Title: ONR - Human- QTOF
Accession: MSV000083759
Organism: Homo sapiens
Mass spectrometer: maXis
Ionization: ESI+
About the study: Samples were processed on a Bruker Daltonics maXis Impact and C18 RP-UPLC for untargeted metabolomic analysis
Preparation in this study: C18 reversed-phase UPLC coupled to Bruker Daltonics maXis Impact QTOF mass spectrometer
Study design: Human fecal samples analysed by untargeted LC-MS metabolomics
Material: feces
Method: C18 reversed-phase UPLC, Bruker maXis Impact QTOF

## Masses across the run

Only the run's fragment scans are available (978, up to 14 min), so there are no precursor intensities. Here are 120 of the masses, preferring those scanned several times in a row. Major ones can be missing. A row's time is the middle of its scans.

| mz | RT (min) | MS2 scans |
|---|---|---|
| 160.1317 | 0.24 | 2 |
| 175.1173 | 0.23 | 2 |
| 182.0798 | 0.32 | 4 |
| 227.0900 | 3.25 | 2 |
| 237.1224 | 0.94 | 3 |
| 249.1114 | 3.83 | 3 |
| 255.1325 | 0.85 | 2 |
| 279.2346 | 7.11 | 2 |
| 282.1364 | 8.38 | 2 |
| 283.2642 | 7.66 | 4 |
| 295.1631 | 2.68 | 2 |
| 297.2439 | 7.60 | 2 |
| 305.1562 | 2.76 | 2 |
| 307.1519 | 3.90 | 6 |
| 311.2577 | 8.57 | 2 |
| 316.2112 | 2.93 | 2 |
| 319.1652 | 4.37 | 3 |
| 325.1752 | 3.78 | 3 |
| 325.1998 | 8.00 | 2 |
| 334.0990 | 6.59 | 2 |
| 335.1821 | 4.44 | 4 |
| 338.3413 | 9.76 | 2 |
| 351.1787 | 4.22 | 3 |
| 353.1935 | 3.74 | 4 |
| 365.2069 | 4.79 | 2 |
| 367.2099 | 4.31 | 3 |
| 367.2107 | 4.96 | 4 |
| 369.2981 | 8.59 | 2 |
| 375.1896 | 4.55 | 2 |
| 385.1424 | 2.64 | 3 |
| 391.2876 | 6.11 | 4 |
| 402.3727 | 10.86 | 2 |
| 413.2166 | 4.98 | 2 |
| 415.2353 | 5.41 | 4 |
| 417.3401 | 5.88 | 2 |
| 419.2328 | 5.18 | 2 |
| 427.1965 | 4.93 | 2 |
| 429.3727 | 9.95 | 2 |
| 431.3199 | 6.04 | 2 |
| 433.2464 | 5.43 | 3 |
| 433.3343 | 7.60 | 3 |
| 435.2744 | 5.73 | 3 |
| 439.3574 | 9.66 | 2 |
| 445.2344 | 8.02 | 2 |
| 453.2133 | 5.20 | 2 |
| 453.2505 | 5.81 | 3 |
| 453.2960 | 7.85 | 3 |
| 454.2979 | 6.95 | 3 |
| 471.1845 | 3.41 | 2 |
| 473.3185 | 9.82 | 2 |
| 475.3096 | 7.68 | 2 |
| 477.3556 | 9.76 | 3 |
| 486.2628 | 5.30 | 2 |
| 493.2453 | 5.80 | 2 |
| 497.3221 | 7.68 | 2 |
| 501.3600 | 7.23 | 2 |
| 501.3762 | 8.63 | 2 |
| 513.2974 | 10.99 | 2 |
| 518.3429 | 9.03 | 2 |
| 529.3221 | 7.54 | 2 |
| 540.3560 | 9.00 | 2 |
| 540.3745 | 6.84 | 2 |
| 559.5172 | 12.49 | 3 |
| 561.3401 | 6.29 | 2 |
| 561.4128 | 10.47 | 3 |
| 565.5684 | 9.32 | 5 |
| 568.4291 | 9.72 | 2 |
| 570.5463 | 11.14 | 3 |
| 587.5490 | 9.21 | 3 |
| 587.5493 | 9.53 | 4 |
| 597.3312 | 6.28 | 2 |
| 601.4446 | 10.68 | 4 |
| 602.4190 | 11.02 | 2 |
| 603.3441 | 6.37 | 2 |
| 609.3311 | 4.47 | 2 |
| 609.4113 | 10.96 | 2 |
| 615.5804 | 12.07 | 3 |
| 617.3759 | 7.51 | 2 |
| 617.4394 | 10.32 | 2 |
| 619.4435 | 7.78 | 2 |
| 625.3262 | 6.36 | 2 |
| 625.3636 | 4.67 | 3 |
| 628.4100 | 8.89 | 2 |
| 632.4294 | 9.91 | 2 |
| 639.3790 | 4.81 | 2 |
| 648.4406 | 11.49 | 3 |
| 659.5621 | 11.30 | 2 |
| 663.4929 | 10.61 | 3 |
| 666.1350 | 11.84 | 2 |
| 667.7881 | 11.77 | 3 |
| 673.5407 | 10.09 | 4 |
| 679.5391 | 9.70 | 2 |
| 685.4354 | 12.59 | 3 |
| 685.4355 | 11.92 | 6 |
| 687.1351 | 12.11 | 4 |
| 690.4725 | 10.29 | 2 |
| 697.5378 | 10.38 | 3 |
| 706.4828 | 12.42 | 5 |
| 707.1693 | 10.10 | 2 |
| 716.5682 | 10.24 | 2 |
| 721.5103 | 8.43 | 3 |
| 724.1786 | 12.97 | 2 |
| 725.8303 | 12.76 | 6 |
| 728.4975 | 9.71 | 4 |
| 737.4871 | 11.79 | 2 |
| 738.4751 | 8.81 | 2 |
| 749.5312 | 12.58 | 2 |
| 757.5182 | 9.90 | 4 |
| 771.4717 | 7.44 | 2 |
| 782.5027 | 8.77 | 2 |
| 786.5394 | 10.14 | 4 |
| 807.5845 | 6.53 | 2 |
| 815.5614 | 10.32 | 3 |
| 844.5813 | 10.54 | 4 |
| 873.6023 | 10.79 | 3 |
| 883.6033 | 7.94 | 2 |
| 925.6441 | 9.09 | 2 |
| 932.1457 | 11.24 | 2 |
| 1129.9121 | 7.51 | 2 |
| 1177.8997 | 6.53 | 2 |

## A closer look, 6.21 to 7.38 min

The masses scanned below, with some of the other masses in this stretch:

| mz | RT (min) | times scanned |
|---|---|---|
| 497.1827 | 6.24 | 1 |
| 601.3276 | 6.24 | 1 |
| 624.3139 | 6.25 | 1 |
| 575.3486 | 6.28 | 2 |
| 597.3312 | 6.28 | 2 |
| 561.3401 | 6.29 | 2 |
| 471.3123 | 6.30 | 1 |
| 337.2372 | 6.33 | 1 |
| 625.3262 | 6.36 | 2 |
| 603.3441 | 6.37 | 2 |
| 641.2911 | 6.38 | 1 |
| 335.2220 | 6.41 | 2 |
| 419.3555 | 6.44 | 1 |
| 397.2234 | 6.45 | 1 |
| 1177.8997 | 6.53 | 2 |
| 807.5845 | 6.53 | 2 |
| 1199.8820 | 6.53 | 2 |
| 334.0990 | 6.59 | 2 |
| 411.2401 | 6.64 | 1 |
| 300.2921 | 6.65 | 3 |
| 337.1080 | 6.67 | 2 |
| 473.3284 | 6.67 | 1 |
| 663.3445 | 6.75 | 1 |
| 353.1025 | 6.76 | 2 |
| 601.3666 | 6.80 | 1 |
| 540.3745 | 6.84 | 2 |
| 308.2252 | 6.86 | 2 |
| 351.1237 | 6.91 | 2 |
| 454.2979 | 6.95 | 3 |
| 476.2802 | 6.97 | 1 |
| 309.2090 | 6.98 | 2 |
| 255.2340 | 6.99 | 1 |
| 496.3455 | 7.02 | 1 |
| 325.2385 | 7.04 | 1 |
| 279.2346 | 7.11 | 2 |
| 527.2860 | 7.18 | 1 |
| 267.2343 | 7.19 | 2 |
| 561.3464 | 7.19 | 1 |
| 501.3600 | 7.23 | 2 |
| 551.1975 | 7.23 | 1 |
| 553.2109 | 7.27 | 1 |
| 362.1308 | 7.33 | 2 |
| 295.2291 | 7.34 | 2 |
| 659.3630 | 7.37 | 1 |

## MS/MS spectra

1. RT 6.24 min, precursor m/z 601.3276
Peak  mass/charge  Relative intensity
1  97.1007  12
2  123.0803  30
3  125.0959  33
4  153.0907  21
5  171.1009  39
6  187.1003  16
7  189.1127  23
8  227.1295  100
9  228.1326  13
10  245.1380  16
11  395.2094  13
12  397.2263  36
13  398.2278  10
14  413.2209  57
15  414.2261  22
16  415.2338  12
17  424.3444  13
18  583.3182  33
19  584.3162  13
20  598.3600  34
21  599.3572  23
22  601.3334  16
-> Best ion formula, uncertain: C30H49O12+.
Fragment ions: 97.1007 C7H13+ | 123.0803 C8H11O+ | 125.0959 C8H13O+ | 153.0907 C9H13O2+ | 171.1009 C9H15O3+ | 189.1127 C9H17O4+ | 227.1295 C12H19O4+ | 245.1380 C12H21O5+ | 395.2094 C21H31O7+ | 415.2338 C21H35O8+

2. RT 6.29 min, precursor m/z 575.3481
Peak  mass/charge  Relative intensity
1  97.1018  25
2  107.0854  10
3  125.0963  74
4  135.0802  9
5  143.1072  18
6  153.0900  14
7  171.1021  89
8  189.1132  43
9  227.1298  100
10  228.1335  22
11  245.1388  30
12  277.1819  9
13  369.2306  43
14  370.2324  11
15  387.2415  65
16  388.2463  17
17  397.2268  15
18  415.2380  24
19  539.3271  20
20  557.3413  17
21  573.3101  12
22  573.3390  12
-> Ion formula C29H51O11+; adduct and structure open.

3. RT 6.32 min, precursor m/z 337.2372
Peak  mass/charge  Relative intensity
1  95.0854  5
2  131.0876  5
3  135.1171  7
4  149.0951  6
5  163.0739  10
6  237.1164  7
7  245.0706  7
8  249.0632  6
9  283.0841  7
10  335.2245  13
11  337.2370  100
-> Best ion formula, uncertain: C20H33O4+.

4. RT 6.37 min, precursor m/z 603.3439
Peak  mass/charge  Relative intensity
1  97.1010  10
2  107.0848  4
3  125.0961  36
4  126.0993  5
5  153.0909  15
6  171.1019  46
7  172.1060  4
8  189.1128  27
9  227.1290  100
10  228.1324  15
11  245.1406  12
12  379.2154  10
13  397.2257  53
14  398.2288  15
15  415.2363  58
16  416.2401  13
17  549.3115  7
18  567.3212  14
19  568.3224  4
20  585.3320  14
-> Best ion formula, uncertain: C30H51O12+.
Fragment ions: 97.1010 C7H13+ | 107.0848 C8H11+ | 125.0961 C8H13O+ | 153.0909 C9H13O2+ | 171.1019 C9H15O3+ | 189.1128 C9H17O4+ | 227.1290 C12H19O4+

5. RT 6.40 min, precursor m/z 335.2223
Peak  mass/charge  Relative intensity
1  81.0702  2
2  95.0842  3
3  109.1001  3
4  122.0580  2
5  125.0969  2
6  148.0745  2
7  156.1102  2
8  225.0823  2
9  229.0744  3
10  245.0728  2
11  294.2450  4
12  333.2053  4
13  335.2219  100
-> Best ion formula, uncertain: C20H31O4+. A better scan would help confirm this.

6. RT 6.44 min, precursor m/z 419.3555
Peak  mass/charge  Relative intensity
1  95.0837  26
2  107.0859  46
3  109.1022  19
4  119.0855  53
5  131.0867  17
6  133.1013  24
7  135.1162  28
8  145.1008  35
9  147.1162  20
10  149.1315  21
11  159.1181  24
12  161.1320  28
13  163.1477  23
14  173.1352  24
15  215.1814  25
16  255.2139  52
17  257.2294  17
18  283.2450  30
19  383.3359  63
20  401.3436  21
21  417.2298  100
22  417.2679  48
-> Best ion formula, uncertain: C27H47O3+. Class: Steroids and steroid derivatives. A better scan would help confirm this.
Fragment ions: 95.0837 C7H11+ | 107.0859 C8H11+ | 109.1022 C8H13+ | 119.0855 C9H11+ | 131.0867 C10H11+ | 133.1013 C10H13+ | 135.1162 C10H15+ | 145.1008 C11H13+ | 147.1162 C11H15+ | 149.1315 C11H17+ | 159.1181 C12H15+ | 161.1320 C12H17+ | 163.1477 C12H19+ | 401.3436 C27H45O2+ loss of H2O

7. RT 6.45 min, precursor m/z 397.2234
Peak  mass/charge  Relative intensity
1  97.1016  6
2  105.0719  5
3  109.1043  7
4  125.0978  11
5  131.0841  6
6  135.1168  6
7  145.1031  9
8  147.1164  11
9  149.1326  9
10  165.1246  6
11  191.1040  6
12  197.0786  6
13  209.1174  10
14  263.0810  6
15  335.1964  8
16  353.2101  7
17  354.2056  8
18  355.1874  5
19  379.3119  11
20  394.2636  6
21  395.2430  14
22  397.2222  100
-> Best ion formula, uncertain: C21H33O7+. A better scan would help confirm this.

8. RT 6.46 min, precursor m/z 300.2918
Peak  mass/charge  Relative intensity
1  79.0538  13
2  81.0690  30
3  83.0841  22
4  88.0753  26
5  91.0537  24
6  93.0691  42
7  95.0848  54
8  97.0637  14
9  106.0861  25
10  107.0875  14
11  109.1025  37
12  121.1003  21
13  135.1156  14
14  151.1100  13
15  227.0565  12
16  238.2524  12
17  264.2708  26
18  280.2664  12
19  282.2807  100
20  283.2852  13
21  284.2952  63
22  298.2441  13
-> Ion formula C18H38NO2+; adduct and structure open.
Fragment ions: 79.0538 C6H7+ | 81.0690 C6H9+ | 83.0841 C6H11+ | 91.0537 C7H7+ | 93.0691 C7H9+ | 95.0848 C7H11+ | 97.0637 C6H9O+ | 109.1025 C8H13+ | 121.1003 C9H13+ | 135.1156 C10H15+ | 151.1100 C10H15O+ | 238.2524 C16H32N+ loss of C2H6O2 | 282.2807 C18H36NO+ loss of H2O

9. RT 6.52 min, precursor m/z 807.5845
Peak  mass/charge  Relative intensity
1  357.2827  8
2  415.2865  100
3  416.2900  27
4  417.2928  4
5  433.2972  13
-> Best ion formula, uncertain: C48H80NaO8+. A better scan would help confirm this.
Fragment ions: 415.2865 C26H39O4+ | 433.2972 C26H41O5+

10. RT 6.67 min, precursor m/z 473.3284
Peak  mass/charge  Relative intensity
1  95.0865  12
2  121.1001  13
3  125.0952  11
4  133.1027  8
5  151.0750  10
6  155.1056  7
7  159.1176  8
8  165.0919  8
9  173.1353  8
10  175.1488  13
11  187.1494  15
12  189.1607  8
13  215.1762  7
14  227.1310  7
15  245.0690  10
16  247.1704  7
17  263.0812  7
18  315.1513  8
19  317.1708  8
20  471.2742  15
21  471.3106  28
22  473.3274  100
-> Best ion formula, uncertain: C27H46NaO5+. A better scan would help confirm this.
Fragment ions: 95.0865 C7H11+ | 125.0952 C8H13O+ | 151.0750 C9H11O2+ | 155.1056 C9H15O2+ | 159.1176 C12H15+ | 165.0919 C10H13O2+ | 175.1488 C13H19+ | 187.1494 C14H19+ | 247.1704 C16H23O2+ | 317.1708 C17H26NaO4+ | 473.3274 C27H46NaO5+ precursor

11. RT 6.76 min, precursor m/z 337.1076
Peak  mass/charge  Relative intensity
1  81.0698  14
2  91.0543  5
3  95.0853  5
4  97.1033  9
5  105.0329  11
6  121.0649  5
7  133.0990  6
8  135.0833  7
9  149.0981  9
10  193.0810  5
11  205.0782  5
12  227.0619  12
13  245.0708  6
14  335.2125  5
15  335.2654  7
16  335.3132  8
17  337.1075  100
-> Best ion formula, uncertain: C18H18NaO5+. A better scan would help confirm this.

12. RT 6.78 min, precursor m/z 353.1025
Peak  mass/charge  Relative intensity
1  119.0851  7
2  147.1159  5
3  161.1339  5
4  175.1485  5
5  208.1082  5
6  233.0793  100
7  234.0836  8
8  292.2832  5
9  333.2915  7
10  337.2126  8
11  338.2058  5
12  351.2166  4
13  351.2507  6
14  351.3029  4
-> C18H18NaO6+; most likely C18H18O6 as [M+Na]+. No structure assigned.
Candidates for C18H18O6 [M+Na]+, with the chance of each: O=C(OCCOCCOC(=O)c1ccccc1O)c1ccccc1 (in silico): 22% | other: 78%
Fragment ions: 119.0851 C9H11+ | 147.1159 C11H15+

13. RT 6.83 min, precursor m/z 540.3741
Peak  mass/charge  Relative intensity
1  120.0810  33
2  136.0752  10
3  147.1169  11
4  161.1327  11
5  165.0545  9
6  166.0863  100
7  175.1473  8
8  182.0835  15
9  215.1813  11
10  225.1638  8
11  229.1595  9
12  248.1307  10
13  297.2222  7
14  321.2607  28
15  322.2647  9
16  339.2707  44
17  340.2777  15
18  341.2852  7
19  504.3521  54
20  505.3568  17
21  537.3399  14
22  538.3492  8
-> Likely Phe-DCA, CC(CCC(=O)NC(Cc1ccccc1)C(=O)O)C1CCC2C3CCC4CC(O)CCC4(C)C3CC(O)C12C (C33H49NO5, [M+H]+). Class: Steroids and steroid derivatives.
Candidates for C33H49NO5 [M+H]+, with the chance of each: Phe-DCA, CC(CCC(=O)NC(Cc1ccccc1)C(=O)O)C1CCC2C3CCC4CC(O)CCC4(C)C3CC(O)C12C: 71% | Phenylalanine conjugated chenodeoxycholic acid, CC(CCC(=O)NC(Cc1ccccc1)C(=O)O)C1CCC2C3C(O)CC4CC(O)CCC4(C)C3CCC12C: 4% | other: 25%
Fragment ions: 120.0810 C8H10N+ phenylalanine immonium | 136.0752 C8H10NO+ | 147.1169 C11H15+ | 161.1327 C12H17+ | 165.0545 C9H9O3+ | 166.0863 C9H12NO2+ | 175.1473 C13H19+ | 225.1638 C17H21+ | 229.1595 C16H21O+ | 297.2222 C21H29O+ | 321.2607 C17H37O5+ | 339.2707 C24H35O+ | 341.2852 C24H37O+

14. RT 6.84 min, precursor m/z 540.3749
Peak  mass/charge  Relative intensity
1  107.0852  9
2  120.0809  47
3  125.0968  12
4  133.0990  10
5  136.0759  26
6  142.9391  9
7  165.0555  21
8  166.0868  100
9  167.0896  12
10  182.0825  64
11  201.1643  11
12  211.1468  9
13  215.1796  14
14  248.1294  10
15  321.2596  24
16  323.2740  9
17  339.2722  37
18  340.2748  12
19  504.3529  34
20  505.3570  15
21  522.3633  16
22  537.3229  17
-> C33H50NO5+; most likely C33H49NO5 as [M+H]+. No structure assigned. Class: Steroids and steroid derivatives.
Candidates for C33H49NO5 [M+H]+, with the chance of each: tyrosinolithocholic acid, CC(CCC(=O)NC(Cc1ccc(O)cc1)C(=O)O)C1CCC2C3CCC4CC(O)CCC4(C)C3CCC12C: 17% | Phe-DCA, CC(CCC(=O)NC(Cc1ccccc1)C(=O)O)C1CCC2C3CCC4CC(O)CCC4(C)C3CC(O)C12C: 4% | CC(CCC(=O)NC(Cc1ccc(O)cc1)C(=O)O)C1CCC2C3C(O)CC4CCCCC4(C)C3CCC12C (in silico): 3% | other: 76%
Fragment ions: 107.0852 C8H11+ | 120.0809 C8H10N+ | 125.0968 C8H13O+ | 133.0990 C10H13+ | 136.0759 C8H10NO+ | 165.0555 C9H9O3+ | 166.0868 C9H12NO2+ | 182.0825 C9H12NO3+ | 201.1643 C15H21+ | 211.1468 C16H19+ | 215.1796 C16H23+ | 248.1294 C14H18NO3+ | 323.2740 C24H35+

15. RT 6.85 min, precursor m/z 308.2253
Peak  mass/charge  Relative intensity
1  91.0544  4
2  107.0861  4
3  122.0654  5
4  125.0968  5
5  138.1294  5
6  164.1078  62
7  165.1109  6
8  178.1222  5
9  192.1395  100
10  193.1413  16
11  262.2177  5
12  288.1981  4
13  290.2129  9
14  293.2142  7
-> C18H30NO3+; most likely C18H29NO3 as [M+H]+. No structure assigned.
Candidates for C18H29NO3 [M+H]+, with the chance of each: CCCCCc1ccc(C(=O)CCCCCCCC(=O)O)[nH]1 (in silico): 15% | other: 85%
Fragment ions: 91.0544 C7H7+ | 107.0861 C8H11+ | 125.0968 C8H13O+ | 164.1078 C10H14NO+ | 178.1222 C11H16NO+ | 192.1395 C12H18NO+ | 262.2177 C17H28NO+ loss of CH2O2 | 290.2129 C18H28NO2+ loss of H2O

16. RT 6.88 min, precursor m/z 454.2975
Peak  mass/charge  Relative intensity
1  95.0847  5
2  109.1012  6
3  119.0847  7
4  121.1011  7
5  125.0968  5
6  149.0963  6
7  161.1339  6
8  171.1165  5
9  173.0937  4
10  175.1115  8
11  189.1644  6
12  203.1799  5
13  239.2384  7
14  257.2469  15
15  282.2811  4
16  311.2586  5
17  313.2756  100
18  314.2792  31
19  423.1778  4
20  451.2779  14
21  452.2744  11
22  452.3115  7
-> Ion formula C21H45NO7P+; adduct and structure open. Class: Glycerophospholipids. A better scan would help confirm this.
Fragment ions: 95.0847 C7H11+ | 109.1012 C8H13+ | 119.0847 C9H11+ | 121.1011 C9H13+ | 125.0968 C8H13O+ | 149.0963 C10H13O+ | 171.1165 C13H15+ | 173.0937 C12H13O+ | 175.1115 C12H15O+ | 189.1644 C14H21+ | 203.1799 C15H23+ | 239.2384 C16H31O+ | 257.2469 C16H33O2+ | 282.2811 C18H36NO+ | 311.2586 C19H35O3+ | 313.2756 C19H37O3+

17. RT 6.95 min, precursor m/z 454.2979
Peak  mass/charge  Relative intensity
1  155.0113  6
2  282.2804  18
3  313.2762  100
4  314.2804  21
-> Likely the lipid LPE 16:0 (C21H44NO7P, [M+H]+).

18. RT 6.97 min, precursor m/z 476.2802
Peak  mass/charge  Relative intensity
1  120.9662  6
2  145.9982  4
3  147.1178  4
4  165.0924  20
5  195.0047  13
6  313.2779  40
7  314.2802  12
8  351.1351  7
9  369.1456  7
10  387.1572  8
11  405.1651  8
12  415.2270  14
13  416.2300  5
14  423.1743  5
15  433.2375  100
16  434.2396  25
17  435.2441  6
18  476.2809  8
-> Appears at about the same time as scan 17, and the two masses fit one molecule, C21H44NO7P, as [M+H]+ there and [M+Na]+ here. So this ion is probably C21H44NNaO7P+.

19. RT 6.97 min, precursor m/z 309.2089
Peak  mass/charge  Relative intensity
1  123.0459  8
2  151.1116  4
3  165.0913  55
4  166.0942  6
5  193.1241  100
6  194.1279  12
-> Best ion formula, uncertain: C18H29O4+. A better scan would help confirm this.

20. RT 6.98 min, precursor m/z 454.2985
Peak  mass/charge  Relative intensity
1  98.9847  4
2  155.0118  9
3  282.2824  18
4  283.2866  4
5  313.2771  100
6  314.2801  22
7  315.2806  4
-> Ion formula C21H45NO7P+; adduct and structure open.

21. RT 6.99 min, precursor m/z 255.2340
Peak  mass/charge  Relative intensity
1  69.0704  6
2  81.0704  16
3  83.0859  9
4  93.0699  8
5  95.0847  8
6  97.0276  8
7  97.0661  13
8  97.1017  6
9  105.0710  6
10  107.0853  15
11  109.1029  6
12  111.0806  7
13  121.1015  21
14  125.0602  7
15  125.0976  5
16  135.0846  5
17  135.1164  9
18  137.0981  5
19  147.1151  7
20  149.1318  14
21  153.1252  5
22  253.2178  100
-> Ion formula C16H31O2+; adduct and structure open. A better scan would help confirm this.

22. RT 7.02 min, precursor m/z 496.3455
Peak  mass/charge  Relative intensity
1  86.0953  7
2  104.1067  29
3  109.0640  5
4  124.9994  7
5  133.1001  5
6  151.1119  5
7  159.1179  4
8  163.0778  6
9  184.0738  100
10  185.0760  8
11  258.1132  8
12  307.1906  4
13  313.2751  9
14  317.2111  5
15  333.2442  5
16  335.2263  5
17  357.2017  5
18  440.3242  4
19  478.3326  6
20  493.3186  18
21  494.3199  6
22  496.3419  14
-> Best ion formula, uncertain: C24H51NO7P+. A better scan would help confirm this.
Fragment ions: 86.0953 C5H12N+ | 104.1067 C5H14NO+ | 109.0640 C7H9O+ | 124.9994 C2H6O4P+ | 133.1001 C10H13+ | 151.1119 C10H15O+ | 159.1179 C12H15+ | 333.2442 C21H33O3+ | 357.2017 C15H34O7P+ | 478.3326 C24H49NO6P+ loss of H2O | 496.3419 C24H51NO7P+ precursor

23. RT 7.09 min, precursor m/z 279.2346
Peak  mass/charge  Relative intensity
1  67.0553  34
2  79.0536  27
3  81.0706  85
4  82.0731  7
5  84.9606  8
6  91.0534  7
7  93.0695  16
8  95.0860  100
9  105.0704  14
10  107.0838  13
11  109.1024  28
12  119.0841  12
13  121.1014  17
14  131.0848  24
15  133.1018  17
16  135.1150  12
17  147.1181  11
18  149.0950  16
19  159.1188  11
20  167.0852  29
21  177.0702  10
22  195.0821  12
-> Likely the lipid FA 18:3 (C18H30O2, [M+H]+).
Fragment ions: 67.0553 C5H7+ | 79.0536 C6H7+ | 81.0706 C6H9+ | 91.0534 C7H7+ | 93.0695 C7H9+ | 95.0860 C7H11+ | 105.0704 C8H9+ | 107.0838 C8H11+ | 109.1024 C8H13+ | 119.0841 C9H11+ | 121.1014 C9H13+ | 131.0848 C10H11+ | 133.1018 C10H13+ | 135.1150 C10H15+ | 147.1181 C11H15+ | 149.0950 C10H13O+

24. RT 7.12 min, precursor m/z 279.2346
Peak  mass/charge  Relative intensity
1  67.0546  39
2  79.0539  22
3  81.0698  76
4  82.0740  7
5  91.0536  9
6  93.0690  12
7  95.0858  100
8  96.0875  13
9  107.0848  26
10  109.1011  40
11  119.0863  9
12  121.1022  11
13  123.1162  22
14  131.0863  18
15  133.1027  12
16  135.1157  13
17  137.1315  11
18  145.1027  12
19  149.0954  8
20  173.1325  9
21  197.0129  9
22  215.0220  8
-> Likely the lipid FA 18:3 (C18H30O2, [M+H]+).
Fragment ions: 67.0546 C5H7+ | 79.0539 C6H7+ | 81.0698 C6H9+ | 91.0536 C7H7+ | 93.0690 C7H9+ | 95.0858 C7H11+ | 107.0848 C8H11+ | 109.1011 C8H13+ | 119.0863 C9H11+ | 121.1022 C9H13+ | 123.1162 C9H15+ | 131.0863 C10H11+ | 135.1157 C10H15+ | 137.1315 C10H17+ | 149.0954 C10H13O+

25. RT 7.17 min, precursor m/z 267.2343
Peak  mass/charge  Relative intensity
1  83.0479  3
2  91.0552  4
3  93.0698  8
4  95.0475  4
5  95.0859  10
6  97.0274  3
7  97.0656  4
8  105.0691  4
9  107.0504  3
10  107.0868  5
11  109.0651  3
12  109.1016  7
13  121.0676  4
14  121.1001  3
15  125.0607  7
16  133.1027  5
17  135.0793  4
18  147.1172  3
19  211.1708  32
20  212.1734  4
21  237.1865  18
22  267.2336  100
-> C17H31O2+; most likely C17H30O2 as [M+H]+. No structure assigned.
Fragment ions: 83.0479 C5H7O+ | 91.0552 C7H7+ | 93.0698 C7H9+ | 95.0475 C6H7O+ | 95.0859 C7H11+ | 97.0274 C5H5O2+ | 97.0656 C6H9O+ | 105.0691 C8H9+ | 107.0504 C7H7O+ | 107.0868 C8H11+ | 109.0651 C7H9O+ | 109.1016 C8H13+ | 121.1001 C9H13+ | 125.0607 C7H9O2+ | 135.0793 C9H11O+ | 211.1708 C13H23O2+ loss of C4H8 | 237.1865 C15H25O2+ loss of C2H6 | 267.2336 C17H31O2+ precursor

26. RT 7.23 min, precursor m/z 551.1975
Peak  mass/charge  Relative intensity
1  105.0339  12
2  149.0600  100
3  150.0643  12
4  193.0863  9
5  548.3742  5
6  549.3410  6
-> C30H31O10+; most likely C30H30O10 as [M+H]+. No structure assigned. Class: Benzene and substituted derivatives.
Candidates for C30H30O10 [M+H]+, with the chance of each: O=C(OCCOCCOC(=O)c1ccccc1C(=O)OCCOCCOC(=O)c1ccccc1)c1ccccc1 (in silico): 22% | other: 78%
Fragment ions: 105.0339 C7H5O+ | 149.0600 C9H9O2+ | 193.0863 C11H13O3+

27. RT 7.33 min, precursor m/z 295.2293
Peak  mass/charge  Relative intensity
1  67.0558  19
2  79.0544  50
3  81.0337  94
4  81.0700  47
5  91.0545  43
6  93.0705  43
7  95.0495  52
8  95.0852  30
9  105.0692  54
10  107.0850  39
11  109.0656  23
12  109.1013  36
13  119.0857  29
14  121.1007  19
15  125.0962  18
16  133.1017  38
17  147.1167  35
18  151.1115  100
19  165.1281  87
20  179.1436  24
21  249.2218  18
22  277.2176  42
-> C18H31O3+; most likely C18H30O3 as [M+H]+. No structure assigned.
Fragment ions: 67.0558 C5H7+ | 79.0544 C6H7+ | 81.0337 C5H5O+ | 81.0700 C6H9+ | 91.0545 C7H7+ | 93.0705 C7H9+ | 95.0495 C6H7O+ | 95.0852 C7H11+ | 105.0692 C8H9+ | 107.0850 C8H11+ | 109.0656 C7H9O+ | 109.1013 C8H13+ | 119.0857 C9H11+ | 121.1007 C9H13+ | 125.0962 C8H13O+ | 133.1017 C10H13+ | 147.1167 C11H15+ | 151.1115 C10H15O+ | 165.1281 C11H17O+ | 179.1436 C12H19O+ | 249.2218 C17H29O+ loss of CH2O2 | 277.2176 C18H29O2+ loss of H2O

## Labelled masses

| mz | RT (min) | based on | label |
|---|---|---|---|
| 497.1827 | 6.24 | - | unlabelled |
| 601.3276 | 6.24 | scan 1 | tentatively C30H49O12+ |
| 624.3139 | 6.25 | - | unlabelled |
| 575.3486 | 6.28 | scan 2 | probably C29H51O11+ |
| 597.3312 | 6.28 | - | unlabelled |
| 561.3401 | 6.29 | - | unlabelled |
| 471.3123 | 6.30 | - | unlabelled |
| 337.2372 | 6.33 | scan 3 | tentatively C20H33O4+ |
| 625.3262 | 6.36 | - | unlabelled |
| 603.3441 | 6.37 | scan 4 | tentatively C30H51O12+ |
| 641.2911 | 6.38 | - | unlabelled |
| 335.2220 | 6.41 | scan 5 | tentatively C20H31O4+ |
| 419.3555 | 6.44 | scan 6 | tentatively C27H47O3+ |
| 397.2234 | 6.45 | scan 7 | tentatively C21H33O7+ |
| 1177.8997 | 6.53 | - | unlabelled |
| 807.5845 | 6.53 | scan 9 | tentatively C48H80NaO8+ |
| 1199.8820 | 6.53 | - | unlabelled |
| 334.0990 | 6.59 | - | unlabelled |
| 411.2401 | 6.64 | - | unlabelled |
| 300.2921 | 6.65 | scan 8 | C18H38NO2+ |
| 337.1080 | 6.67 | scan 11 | tentatively C18H18NaO5+ |
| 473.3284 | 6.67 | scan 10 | tentatively C27H46NaO5+ |
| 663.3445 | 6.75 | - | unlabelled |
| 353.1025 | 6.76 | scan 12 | probably C18H18O6 [M+Na]+ |
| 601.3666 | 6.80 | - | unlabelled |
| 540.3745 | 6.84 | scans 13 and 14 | likely Phe-DCA, C33H49NO5 [M+H]+ |
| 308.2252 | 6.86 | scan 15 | probably C18H29NO3 [M+H]+ |
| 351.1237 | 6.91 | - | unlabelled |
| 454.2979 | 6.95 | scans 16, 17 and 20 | likely LPE 16:0, C21H44NO7P [M+H]+ |
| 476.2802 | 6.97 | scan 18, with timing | probably [M+Na]+ of the molecule that gives 454.2979 (likely LPE 16:0) |
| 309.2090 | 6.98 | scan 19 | tentatively C18H29O4+ |
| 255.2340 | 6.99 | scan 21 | probably C16H31O2+ |
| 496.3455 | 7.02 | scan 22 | tentatively C24H51NO7P+ |
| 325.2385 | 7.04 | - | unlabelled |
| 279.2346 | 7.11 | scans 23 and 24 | likely FA 18:3, C18H30O2 [M+H]+ |
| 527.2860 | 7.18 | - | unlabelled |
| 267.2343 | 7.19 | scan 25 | probably C17H30O2 [M+H]+ |
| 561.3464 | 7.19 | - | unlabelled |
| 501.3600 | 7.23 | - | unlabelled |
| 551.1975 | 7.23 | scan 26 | probably C30H30O10 [M+H]+ |
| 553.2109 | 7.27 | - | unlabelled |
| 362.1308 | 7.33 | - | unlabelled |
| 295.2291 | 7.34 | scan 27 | probably C18H30O3 [M+H]+ |
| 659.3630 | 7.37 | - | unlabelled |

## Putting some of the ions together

- At 6.95 min, 2 masses probably come from one molecule, likely LPE 16:0 (C21H44NO7P): 454.2979 [M+H]+ and 476.2802 [M+Na]+.